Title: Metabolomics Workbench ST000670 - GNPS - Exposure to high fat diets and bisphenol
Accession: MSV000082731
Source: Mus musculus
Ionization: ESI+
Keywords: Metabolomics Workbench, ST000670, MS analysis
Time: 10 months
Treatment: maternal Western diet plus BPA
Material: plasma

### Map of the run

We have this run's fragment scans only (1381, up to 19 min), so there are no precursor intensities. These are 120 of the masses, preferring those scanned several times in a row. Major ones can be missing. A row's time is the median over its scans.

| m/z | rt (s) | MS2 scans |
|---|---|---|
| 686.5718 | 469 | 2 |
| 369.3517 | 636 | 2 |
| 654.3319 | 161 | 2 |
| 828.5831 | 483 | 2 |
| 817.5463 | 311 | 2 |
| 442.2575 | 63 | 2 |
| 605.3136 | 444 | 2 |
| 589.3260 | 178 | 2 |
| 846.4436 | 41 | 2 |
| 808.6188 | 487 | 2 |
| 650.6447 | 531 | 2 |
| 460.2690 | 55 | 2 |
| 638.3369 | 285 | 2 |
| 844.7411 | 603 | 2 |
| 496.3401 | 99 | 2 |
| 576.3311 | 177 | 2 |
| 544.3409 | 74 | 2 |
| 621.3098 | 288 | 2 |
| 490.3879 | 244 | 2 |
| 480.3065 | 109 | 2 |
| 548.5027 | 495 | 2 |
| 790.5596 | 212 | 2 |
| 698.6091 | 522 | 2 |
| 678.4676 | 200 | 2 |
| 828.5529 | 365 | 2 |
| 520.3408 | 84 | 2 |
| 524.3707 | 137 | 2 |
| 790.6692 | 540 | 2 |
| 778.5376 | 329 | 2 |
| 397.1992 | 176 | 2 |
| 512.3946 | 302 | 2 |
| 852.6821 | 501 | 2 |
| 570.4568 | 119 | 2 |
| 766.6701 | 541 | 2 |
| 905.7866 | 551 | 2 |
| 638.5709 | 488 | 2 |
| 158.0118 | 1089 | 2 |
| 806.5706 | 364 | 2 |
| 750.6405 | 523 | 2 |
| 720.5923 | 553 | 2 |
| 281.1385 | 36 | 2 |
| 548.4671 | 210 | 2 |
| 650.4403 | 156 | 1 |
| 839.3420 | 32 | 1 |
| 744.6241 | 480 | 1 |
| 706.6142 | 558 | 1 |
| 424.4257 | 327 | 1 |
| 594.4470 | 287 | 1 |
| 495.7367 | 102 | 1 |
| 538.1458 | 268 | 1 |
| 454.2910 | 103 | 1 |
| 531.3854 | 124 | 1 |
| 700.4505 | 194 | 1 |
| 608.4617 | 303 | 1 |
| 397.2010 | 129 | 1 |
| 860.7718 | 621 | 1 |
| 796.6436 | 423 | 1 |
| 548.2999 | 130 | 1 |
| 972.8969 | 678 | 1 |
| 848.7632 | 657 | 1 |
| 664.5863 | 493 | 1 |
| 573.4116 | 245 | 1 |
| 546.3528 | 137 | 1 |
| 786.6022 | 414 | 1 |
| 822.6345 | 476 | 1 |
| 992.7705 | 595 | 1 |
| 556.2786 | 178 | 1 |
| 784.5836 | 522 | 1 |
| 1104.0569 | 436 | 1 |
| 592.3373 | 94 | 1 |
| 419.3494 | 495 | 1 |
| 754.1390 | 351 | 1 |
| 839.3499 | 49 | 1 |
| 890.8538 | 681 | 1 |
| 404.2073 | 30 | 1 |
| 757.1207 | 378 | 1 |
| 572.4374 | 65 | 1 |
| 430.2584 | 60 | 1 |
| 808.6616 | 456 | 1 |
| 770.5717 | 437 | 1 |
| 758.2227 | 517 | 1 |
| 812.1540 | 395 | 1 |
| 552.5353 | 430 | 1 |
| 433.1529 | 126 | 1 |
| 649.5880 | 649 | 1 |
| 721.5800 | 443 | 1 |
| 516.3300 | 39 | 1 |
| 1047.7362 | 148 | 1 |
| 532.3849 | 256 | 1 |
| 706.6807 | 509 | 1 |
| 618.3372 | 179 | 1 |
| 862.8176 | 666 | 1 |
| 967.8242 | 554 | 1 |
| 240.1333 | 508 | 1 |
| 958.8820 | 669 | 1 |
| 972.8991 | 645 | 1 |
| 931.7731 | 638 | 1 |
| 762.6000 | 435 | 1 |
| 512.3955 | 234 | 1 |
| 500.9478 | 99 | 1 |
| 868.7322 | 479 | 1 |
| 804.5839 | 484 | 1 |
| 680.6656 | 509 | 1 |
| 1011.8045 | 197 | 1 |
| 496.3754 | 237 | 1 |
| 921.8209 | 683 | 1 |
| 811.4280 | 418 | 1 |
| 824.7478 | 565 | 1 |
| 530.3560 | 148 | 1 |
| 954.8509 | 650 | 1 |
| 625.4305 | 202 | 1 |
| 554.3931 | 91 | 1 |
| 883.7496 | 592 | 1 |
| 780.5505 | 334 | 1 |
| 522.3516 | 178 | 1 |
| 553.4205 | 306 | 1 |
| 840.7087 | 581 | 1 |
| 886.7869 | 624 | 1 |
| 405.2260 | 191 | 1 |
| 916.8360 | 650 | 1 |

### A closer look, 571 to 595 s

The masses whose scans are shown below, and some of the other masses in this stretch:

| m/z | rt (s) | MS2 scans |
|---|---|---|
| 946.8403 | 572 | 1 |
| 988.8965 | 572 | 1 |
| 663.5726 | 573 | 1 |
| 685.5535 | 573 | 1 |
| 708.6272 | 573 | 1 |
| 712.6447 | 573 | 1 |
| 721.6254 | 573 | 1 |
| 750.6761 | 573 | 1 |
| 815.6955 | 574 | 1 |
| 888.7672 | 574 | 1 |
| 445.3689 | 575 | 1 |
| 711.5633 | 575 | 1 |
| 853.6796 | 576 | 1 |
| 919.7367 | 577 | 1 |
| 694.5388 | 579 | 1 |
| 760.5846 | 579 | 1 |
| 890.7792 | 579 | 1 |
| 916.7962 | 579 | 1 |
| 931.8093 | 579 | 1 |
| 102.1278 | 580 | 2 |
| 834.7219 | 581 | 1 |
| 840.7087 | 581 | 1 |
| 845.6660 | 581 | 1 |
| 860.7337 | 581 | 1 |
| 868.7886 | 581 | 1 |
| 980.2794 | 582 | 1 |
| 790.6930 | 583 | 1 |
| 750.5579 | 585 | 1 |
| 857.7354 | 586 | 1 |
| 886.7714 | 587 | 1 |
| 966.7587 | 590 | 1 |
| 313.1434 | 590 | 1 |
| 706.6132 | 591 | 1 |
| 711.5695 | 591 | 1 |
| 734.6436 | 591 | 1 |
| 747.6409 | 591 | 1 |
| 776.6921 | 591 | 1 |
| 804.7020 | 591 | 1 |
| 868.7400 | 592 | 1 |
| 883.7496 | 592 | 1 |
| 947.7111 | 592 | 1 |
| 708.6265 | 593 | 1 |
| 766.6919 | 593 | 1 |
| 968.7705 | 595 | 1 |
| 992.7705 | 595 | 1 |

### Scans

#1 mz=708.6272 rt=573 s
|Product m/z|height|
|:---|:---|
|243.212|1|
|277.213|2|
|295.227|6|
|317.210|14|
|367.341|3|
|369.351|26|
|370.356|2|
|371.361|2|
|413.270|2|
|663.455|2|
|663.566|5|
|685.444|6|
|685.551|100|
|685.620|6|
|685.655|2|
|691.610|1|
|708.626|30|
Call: The ion is C47H82NO3+. A better scan would help confirm this. Some main peaks are unassigned, so the spectrum may be mixed.

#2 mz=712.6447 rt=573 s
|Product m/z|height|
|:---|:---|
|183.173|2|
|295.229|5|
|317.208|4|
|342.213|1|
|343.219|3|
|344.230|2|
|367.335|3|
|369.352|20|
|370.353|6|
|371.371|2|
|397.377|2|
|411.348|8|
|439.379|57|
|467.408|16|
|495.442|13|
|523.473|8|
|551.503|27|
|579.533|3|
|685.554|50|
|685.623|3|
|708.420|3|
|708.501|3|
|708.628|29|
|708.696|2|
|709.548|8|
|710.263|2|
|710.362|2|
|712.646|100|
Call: Lipid: TG 40:0 (C43H82O6, [M+NH4]+). Only the total of carbons and double bonds is known.
Fragment ions:
- 712.646 = precursor
- 579.533 = C37H71O4+
- 551.503 = C35H67O4+
- 523.473 = C33H63O4+
- 495.442 = C31H59O4+
- 467.408 = C29H55O4+
- 439.379 = C27H51O4+
- 411.348 = C25H47O4+
- 369.352 = C27H45+
- 367.335 = C27H43+

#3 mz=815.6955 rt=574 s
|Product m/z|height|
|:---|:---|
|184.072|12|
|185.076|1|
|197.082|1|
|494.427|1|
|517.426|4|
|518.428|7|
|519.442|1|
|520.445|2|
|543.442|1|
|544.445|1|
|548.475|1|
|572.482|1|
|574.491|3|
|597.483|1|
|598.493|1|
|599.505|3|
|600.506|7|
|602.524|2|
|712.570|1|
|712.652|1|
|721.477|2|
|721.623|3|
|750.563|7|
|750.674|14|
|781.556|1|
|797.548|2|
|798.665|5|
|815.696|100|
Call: sphingomyelin; SM 42:1;O2; C47H95N2O6P; [M+H]+. Sum composition; the individual chains are not resolved.
Fragment ions:
- 815.696 = precursor
- 750.674 = C43H93NO6P+ (loss of C4H3N)
- 598.493 = C35H69NO4P+
- 572.482 = C33H67NO4P+
- 184.072 = C5H15NO4P+

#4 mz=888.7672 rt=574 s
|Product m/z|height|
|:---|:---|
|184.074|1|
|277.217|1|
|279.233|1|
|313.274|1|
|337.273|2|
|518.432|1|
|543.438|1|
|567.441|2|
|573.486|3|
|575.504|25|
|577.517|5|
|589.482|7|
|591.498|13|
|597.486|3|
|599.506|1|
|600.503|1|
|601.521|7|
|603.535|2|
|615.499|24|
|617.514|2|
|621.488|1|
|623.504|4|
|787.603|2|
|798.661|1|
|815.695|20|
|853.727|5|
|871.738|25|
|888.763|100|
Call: The ion is C55H102NO7+. (p = 1.00). Likely class: Glycerolipids.
Fragment ions:
- 888.763 = precursor
- 871.738 = C55H99O7+ (loss of NH3)
- 853.727 = C55H97O6+ (loss of H2O + NH3)
- 617.514 = C39H69O5+
- 615.499 = C39H67O5+
- 603.535 = C39H71O4+
- 601.521 = C39H69O4+
- 600.503 = C38H66NO4+
- 599.506 = C39H67O4+
- 591.498 = C37H67O5+
- 589.482 = C37H65O5+
- 577.517 = C37H69O4+
- 575.504 = C37H67O4+
- 573.486 = C37H65O4+
- 337.273 = C21H37O3+
- 277.217 = C18H29O2+

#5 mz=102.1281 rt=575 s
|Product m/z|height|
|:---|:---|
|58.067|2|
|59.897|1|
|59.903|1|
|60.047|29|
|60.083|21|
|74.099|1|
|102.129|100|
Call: Tentative composition C6H16N+.

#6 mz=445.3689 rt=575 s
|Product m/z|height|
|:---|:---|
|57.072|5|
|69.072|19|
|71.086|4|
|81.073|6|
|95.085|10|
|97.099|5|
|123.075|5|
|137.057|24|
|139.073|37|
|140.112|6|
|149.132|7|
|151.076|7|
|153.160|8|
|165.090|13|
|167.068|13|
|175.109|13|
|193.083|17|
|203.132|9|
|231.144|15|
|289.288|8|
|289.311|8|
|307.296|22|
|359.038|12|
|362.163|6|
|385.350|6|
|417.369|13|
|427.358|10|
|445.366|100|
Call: Tentative composition C29H49O3+.

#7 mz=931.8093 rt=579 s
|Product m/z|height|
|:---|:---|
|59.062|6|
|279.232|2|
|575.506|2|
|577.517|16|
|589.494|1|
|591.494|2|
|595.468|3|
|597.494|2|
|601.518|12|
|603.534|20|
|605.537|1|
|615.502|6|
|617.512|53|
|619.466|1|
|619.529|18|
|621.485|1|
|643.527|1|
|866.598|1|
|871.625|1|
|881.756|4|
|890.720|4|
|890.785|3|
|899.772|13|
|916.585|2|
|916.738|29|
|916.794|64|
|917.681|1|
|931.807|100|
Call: Tentative composition C57H107N2O7+. Another ion of the same compound would help confirm this. (p = 0.87).
Fragment ions:
- 931.807 = precursor
- 890.785 = C55H104NO7+ (loss of C2H3N)
- 615.502 = C39H67O5+
- 595.468 = C34H63N2O6+

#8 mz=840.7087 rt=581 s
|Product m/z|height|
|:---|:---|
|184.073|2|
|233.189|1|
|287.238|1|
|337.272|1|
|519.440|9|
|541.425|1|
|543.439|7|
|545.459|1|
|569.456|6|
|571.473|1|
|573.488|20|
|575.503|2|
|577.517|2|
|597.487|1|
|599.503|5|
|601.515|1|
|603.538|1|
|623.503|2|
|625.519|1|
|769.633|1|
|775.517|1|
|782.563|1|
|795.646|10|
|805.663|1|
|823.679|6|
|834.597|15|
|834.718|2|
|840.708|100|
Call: Level 3: TG 50:6 | C53H90O6 | [M+NH4]+.
Fragment ions:
- 840.708 = precursor
- 823.679 = C53H91O6+ (loss of NH3)
- 795.646 = C51H87O6+ (loss of C2H7N)
- 623.503 = C41H67O4+
- 601.515 = C39H69O4+
- 599.503 = C39H67O4+
- 597.487 = C39H65O4+
- 577.517 = C37H69O4+
- 575.503 = C37H67O4+
- 573.488 = C37H65O4+
- 569.456 = C37H61O4+
- 543.439 = C35H59O4+
- 541.425 = C35H57O4+
- 519.440 = C33H59O4+
- 337.272 = C21H37O3+
- 233.189 = C16H25O+

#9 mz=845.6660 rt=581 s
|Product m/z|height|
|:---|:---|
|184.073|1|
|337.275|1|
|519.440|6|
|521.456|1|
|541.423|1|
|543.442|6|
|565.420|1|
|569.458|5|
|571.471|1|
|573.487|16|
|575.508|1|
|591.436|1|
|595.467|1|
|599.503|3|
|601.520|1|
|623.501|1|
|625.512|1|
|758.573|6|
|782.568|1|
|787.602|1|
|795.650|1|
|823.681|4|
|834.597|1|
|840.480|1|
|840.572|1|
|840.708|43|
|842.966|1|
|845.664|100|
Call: Comes out with scan 8, and the two masses fit one molecule, C53H90O6, as [M+NH4]+ there and [M+Na]+ here. So this ion is probably C53H90NaO6+.

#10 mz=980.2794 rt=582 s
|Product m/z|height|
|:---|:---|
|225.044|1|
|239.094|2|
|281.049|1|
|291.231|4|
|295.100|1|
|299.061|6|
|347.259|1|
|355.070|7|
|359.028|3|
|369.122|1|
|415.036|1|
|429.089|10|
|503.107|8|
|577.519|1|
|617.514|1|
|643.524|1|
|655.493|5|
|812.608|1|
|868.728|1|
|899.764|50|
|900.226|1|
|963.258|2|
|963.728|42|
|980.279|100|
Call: Reads as siloxane background ion. A better scan would help confirm this. (p = 0.93)

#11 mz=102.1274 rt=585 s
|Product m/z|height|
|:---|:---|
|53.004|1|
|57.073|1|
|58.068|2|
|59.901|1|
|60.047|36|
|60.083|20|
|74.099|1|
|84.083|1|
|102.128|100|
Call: Tentative composition C6H16N+.

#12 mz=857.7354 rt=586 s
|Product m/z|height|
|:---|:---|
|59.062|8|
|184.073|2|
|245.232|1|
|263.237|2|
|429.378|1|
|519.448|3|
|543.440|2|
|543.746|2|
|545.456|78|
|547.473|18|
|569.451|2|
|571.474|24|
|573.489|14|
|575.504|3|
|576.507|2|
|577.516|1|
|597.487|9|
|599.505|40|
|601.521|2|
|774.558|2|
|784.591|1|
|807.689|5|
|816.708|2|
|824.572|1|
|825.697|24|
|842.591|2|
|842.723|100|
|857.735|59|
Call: The ion is C53H97N2O6+. Another ion of the same compound would help confirm this. (p = 0.96).
Fragment ions:
- 857.735 = precursor
- 599.505 = C39H67O4+
- 573.489 = C37H65O4+
- 571.474 = C37H63O4+
- 547.473 = C35H63O4+

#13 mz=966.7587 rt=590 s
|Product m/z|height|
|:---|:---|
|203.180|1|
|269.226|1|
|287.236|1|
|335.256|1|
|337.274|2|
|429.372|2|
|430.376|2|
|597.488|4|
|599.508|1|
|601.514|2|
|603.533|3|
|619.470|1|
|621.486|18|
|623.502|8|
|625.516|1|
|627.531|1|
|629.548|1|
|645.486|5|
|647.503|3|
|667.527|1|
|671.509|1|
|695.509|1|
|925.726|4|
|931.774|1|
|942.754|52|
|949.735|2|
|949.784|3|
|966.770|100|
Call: The ion is C63H100NO6+.

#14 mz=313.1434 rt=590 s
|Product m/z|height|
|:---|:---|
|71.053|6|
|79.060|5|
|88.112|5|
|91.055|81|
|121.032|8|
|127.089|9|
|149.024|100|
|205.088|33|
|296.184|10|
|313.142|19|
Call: By mass alone: 91.055 C7H7+, 88.112 C5H14N+. Possible markers: 91.055 (benzyl or tropylium).

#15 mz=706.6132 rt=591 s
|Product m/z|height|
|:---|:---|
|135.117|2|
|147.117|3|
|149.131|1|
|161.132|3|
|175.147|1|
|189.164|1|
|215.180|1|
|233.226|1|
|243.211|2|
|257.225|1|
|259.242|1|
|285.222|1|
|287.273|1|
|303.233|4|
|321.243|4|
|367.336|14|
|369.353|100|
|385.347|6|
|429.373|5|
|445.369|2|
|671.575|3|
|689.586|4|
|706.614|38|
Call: Lipid CE 20:4;O (C47H76O3, [M+NH4]+); chains and positions are not fixed. (p = 0.98).
Fragment ions:
- 706.614 = precursor
- 429.373 = C29H49O2+
- 385.347 = C27H45O+
- 369.353 = C27H45+
- 367.336 = C27H43+
- 303.233 = C20H31O2+

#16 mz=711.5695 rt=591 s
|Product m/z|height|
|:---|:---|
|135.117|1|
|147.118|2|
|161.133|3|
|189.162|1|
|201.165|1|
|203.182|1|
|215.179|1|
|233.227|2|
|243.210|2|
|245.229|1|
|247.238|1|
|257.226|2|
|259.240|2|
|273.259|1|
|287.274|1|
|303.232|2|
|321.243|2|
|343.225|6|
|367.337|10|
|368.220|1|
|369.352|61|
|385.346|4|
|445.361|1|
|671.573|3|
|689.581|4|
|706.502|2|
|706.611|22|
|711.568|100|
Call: Appears at about the same time as scan 15, and the two masses fit one molecule, C47H76O3, as [M+NH4]+ there and [M+Na]+ here. Probably CE 20:4;O, C47H76O3, as [M+Na]+. (p = 0.82).
Fragment ions:
- 711.568 = precursor
- 367.337 = C27H43+
- 161.133 = C12H17+

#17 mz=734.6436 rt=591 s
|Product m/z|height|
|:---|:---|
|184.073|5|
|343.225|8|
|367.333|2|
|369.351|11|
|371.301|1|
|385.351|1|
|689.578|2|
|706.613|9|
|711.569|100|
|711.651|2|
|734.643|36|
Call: Tentative composition C49H84NO3+. Some main peaks are unassigned, so the spectrum may be mixed.

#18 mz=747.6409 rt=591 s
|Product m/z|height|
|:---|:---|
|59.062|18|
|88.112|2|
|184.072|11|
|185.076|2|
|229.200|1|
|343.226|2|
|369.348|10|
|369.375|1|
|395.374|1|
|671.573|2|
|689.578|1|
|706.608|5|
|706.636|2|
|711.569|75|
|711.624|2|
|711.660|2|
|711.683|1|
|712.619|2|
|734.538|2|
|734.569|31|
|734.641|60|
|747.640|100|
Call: The ion is C49H83N2O3+. Another ion of the same compound would help confirm this. Some main peaks are unassigned, so the spectrum may be mixed.

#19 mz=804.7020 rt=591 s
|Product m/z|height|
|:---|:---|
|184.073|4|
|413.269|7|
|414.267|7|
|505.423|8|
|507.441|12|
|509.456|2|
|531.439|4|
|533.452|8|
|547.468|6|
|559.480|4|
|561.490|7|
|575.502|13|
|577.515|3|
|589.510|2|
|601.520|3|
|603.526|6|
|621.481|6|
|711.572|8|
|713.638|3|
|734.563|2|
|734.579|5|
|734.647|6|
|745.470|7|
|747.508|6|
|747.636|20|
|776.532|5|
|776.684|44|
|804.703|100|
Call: Tentative composition C50H94NO6+. (p = 0.76).
Fragment ions:
- 804.703 = precursor
- 734.647 = C49H84NO3+
- 601.520 = C39H69O4+
- 577.515 = C37H69O4+
- 575.502 = C37H67O4+
- 561.490 = C36H65O4+
- 547.468 = C35H63O4+
- 531.439 = C34H59O4+
- 509.456 = C32H61O4+
- 507.441 = C32H59O4+
- 505.423 = C32H57O4+
- 413.269 = C26H37O4+

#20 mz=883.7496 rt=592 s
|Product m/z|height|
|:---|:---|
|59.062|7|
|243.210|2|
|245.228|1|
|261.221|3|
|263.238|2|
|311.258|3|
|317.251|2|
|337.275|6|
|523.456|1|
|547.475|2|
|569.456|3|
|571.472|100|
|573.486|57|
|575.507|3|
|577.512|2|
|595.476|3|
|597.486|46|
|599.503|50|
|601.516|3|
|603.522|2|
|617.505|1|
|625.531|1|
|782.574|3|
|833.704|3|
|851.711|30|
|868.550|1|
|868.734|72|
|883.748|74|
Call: Tentative composition C55H99N2O6+. Another ion of the same compound would help confirm this. (p = 0.82).
Fragment ions:
- 883.748 = precursor
- 337.275 = C21H37O3+

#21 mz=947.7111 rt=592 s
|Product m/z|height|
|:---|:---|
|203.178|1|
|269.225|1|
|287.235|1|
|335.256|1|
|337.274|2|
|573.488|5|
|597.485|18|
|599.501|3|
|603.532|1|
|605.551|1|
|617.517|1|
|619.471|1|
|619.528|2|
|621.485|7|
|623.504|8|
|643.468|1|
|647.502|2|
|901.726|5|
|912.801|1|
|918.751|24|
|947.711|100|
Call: Tentative composition C61H96NaO6+. A better scan would help confirm this. (p = 0.80)

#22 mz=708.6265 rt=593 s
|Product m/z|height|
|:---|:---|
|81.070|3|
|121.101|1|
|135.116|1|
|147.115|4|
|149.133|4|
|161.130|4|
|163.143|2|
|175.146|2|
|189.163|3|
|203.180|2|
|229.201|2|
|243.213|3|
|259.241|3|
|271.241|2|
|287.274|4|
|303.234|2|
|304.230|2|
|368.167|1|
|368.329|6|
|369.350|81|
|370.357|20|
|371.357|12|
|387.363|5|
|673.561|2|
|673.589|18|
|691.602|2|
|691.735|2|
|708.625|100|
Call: Likely formula C47H78O3 ([M+NH4]+, ion C47H82NO3+). (p = 0.93). Likely class: Steroids and steroid derivatives.
Fragment ions:
- 708.625 = precursor
- 673.589 = C47H77O2+ (loss of H2O + NH3)
- 387.363 = C27H47O+
- 369.350 = C27H45+
- 287.274 = C21H35+
- 149.133 = C11H17+

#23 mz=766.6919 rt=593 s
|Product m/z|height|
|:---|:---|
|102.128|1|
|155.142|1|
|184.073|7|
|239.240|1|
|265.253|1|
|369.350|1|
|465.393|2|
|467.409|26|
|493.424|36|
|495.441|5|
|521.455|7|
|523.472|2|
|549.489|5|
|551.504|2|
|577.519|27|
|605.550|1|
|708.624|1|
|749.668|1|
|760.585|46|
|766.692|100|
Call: [M+NH4]+ of TG 44:1, C47H88O6 (rule-based lipid annotation).
Fragment ions:
- 766.692 = precursor
- 577.519 = C37H69O4+
- 551.504 = C35H67O4+
- 549.489 = C35H65O4+
- 523.472 = C33H63O4+
- 521.455 = C33H61O4+
- 495.441 = C31H59O4+
- 493.424 = C31H57O4+
- 467.409 = C29H55O4+

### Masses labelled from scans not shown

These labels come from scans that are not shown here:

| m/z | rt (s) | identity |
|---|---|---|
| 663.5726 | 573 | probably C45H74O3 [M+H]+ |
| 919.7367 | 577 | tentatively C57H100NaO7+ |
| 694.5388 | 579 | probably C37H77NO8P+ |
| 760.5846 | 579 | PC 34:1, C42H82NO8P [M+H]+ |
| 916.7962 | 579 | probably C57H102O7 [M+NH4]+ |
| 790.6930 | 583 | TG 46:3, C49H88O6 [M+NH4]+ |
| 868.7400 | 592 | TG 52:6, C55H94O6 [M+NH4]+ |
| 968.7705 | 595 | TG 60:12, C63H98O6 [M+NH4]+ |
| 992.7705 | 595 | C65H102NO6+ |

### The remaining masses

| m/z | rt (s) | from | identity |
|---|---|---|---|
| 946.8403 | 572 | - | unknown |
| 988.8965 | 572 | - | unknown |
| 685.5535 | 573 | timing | probably [M+Na]+ of the molecule that gives 663.5726 (C45H74O3) |
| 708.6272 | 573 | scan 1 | probably C47H82NO3+ (the spectrum may be mixed) |
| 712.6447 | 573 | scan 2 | TG 40:0, C43H82O6 [M+NH4]+ |
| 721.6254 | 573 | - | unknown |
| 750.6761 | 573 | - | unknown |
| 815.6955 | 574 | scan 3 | SM 42:1;O2, C47H95N2O6P [M+H]+ |
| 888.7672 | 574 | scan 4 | C55H102NO7+ |
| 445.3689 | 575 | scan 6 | tentatively C29H49O3+ |
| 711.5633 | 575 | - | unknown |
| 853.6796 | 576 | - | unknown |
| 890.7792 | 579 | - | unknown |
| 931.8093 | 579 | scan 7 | tentatively C57H107N2O7+ |
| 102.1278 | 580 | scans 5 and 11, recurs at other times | tentatively C6H16N+ (perhaps background, or a peak's tail) |
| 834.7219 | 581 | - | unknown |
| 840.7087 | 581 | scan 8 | TG 50:6, C53H90O6 [M+NH4]+ |
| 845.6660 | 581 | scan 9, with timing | probably [M+Na]+ of the molecule that gives 840.7087 (TG 50:6) |
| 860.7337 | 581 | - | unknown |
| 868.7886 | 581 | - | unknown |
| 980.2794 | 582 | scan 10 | probably a siloxane background ion |
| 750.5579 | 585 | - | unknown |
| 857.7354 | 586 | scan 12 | probably C53H97N2O6+ |
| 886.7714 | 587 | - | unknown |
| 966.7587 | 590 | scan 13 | probably C63H100NO6+ |
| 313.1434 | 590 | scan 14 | unknown |
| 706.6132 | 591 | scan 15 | CE 20:4;O, C47H76O3 [M+NH4]+ |
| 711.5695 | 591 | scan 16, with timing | probably [M+Na]+ of the molecule that gives 706.6132 (CE 20:4;O) |
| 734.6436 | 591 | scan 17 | tentatively C49H84NO3+ (the spectrum may be mixed) |
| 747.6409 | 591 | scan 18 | probably C49H83N2O3+ (the spectrum may be mixed) |
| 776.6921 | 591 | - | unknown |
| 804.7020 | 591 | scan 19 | tentatively C50H94NO6+ |
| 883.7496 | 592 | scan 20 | tentatively C55H99N2O6+ |
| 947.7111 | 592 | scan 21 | tentatively C61H96NaO6+ |
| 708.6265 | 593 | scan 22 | probably C47H78O3 [M+NH4]+ |
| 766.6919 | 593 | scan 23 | TG 44:1, C47H88O6 [M+NH4]+ |

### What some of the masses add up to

- At 573 s, 2 masses probably come from one molecule, C45H74O3: 663.5726 [M+H]+ and 685.5535 [M+Na]+.
- At 581 s, 2 masses probably come from one molecule, TG 50:6 (C53H90O6): 840.7087 [M+NH4]+ and 845.6660 [M+Na]+.
- At 591 s, 2 masses probably come from one molecule, CE 20:4;O (C47H76O3): 706.6132 [M+NH4]+ and 711.5695 [M+Na]+.